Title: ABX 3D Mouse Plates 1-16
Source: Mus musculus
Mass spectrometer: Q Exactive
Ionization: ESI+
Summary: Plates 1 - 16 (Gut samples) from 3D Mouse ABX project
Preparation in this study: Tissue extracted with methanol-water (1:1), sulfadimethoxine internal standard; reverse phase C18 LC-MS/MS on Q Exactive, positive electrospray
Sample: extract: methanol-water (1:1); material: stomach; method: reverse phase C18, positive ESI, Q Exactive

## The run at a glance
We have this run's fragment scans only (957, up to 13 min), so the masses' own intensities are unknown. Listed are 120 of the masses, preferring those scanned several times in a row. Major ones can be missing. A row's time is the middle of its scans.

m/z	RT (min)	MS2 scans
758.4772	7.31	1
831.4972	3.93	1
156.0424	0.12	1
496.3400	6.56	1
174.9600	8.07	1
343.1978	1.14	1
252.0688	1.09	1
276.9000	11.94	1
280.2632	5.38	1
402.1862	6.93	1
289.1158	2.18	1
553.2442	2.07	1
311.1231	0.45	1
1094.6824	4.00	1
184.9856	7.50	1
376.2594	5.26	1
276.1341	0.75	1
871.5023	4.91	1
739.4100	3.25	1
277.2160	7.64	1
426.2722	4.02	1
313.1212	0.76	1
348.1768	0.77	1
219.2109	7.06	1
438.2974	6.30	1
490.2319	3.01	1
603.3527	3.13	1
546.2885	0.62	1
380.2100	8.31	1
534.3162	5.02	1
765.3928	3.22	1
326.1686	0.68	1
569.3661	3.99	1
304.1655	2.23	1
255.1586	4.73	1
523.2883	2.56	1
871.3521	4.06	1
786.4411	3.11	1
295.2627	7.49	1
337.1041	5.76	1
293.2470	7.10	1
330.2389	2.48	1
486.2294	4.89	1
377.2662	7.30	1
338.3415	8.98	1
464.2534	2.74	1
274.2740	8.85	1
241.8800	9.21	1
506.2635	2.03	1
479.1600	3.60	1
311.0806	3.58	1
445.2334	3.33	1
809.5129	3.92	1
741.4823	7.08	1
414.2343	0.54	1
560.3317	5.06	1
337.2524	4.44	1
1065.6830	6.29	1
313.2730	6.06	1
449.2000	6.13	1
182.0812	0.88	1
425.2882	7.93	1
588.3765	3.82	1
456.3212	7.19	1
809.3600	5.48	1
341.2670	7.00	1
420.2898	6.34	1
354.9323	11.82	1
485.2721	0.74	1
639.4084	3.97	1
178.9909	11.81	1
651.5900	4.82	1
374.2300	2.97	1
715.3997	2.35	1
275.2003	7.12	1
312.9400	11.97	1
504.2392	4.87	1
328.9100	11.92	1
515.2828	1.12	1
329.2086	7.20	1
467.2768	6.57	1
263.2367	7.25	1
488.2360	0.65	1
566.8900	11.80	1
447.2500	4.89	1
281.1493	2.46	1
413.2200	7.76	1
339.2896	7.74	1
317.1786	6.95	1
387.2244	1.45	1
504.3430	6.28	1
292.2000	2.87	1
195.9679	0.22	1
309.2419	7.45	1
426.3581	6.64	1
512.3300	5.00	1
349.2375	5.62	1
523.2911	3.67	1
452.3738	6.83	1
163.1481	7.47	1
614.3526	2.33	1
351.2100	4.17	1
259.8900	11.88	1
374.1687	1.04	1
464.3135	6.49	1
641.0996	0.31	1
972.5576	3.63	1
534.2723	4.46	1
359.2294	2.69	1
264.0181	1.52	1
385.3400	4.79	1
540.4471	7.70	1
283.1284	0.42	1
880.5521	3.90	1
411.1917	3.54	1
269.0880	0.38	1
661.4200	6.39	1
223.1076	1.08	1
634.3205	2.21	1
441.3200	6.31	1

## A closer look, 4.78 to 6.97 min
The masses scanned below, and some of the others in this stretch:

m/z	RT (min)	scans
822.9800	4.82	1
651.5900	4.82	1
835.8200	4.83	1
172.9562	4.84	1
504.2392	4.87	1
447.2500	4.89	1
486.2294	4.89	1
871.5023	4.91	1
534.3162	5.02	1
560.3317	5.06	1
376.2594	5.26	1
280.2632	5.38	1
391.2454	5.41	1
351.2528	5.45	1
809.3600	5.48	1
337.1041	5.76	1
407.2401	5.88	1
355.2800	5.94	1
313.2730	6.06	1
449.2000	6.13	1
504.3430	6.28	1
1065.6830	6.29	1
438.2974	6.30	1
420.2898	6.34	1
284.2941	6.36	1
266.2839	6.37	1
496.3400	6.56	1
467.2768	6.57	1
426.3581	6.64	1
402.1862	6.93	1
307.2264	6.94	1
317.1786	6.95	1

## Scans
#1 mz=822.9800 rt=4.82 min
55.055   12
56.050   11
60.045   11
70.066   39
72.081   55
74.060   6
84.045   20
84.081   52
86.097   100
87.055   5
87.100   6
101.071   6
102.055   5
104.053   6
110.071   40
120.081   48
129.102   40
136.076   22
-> Fragments with one fitting formula: 129.102 C6H13N2O+, 120.081 C8H10N+, 86.097 C5H12N+, 84.081 C5H10N+, 72.081 C4H10N+.

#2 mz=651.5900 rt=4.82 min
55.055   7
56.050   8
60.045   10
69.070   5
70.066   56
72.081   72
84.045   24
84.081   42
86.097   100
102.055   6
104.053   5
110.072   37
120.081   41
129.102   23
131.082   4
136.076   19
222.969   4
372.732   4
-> Fragments with one fitting formula: 120.081 C8H10N+, 86.097 C5H12N+, 84.081 C5H10N+, 72.081 C4H10N+, 70.066 C4H8N+.

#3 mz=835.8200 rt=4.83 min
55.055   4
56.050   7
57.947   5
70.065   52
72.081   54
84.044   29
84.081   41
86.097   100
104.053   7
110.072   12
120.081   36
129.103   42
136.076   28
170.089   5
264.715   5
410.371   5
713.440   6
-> Fragments with one fitting formula: 129.103 C6H13N2O+, 86.097 C5H12N+, 84.081 C5H10N+, 72.081 C4H10N+, 70.065 C4H8N+.

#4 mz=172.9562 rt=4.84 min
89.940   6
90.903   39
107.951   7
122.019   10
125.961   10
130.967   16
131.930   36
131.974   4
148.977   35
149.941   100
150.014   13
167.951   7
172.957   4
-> Likely inorganic or metal-containing ion.

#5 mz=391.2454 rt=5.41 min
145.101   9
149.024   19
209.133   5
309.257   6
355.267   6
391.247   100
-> Peaks explained: 209.133 C16H17+, 149.024 C8H5O3+, 145.101 C11H13+. Composition C21H36NaO5+; not identified further.

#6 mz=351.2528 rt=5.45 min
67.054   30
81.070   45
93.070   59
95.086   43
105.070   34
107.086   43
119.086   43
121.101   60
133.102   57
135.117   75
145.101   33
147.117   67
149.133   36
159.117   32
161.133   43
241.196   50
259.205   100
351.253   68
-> Fragments: 259.205 C18H27O+, 147.117 C11H15+, 135.117 C10H15+, 121.101 C9H13+. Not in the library, but it fragments like MG 18:3 offset by -2.0157 = -H2. So [M+H]+ of C21H34O4. Probably two fewer hydrogens (one more ring or double bond); the site is not known. The scaffold is a hypothesis.

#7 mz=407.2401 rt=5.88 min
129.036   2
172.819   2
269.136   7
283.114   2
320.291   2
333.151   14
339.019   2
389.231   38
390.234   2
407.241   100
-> Fragment formulas: 389.231 C21H34NaO5+, 283.114 C12H20NaO6+, 269.136 C12H22NaO5+. Likely formula C21H36O6 ([M+Na]+, ion C21H36NaO6+).

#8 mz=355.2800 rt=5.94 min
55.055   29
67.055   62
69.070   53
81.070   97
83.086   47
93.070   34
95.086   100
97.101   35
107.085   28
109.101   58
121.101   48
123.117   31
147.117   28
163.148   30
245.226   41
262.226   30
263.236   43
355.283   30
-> Fragment formulas: 95.086 C7H11+, 81.070 C6H9+, 67.055 C5H7+. Level 4: C19H40O4 | [M+Na]+.

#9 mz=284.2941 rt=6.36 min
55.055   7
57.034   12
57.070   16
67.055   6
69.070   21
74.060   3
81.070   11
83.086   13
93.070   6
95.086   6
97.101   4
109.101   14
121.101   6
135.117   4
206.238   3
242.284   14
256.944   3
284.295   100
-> Fragments: 242.284 C16H36N+, 109.101 C8H13+, 69.070 C5H9+, 57.070 C4H9+. Composition C18H38NO+; not identified further. Possibly formed in the source.

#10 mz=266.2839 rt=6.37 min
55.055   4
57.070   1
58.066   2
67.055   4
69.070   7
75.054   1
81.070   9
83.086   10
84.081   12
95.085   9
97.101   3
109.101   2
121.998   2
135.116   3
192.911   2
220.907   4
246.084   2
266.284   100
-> Peaks explained: 95.085 C7H11+, 84.081 C5H10N+, 83.086 C6H11+, 81.070 C6H9+. Composition C18H36N+; not identified further.

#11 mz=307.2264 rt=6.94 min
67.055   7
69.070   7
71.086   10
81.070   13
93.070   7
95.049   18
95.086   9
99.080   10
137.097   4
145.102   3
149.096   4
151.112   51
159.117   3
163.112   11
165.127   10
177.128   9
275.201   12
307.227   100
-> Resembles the [M+H-H2O]+ spectrum of FA 18:3;O2 (m/z 293.2111); the precursor differs by +CH2. Ion formula C19H31O3+. The link is tentative.

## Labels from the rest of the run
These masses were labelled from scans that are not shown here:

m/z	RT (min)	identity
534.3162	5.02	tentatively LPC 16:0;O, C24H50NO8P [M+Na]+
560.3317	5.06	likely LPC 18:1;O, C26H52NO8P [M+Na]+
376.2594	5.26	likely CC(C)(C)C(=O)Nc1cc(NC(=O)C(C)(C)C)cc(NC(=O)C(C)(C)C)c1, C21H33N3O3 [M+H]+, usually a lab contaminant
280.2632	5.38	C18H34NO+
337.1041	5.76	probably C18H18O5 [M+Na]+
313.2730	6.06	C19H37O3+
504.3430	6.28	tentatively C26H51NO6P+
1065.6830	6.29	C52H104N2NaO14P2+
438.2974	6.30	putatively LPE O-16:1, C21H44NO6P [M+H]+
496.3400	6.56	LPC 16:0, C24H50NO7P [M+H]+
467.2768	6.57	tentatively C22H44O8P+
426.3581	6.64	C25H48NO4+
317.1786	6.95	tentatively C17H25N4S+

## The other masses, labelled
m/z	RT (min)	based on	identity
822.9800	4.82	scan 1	unknown
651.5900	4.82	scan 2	unknown
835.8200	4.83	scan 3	unknown
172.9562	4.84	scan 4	probably an inorganic or metal-containing ion
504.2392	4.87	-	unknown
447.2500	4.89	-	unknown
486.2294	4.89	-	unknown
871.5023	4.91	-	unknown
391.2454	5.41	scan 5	C21H36NaO5+
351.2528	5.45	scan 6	probably C21H34O4 [M+H]+
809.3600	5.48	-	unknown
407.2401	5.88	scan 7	probably C21H36O6 [M+Na]+
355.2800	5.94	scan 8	probably C19H40O4 [M+Na]+
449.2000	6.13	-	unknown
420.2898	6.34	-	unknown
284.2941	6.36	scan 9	C18H38NO+
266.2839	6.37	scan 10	C18H36N+
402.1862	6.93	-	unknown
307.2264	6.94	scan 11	C19H31O3+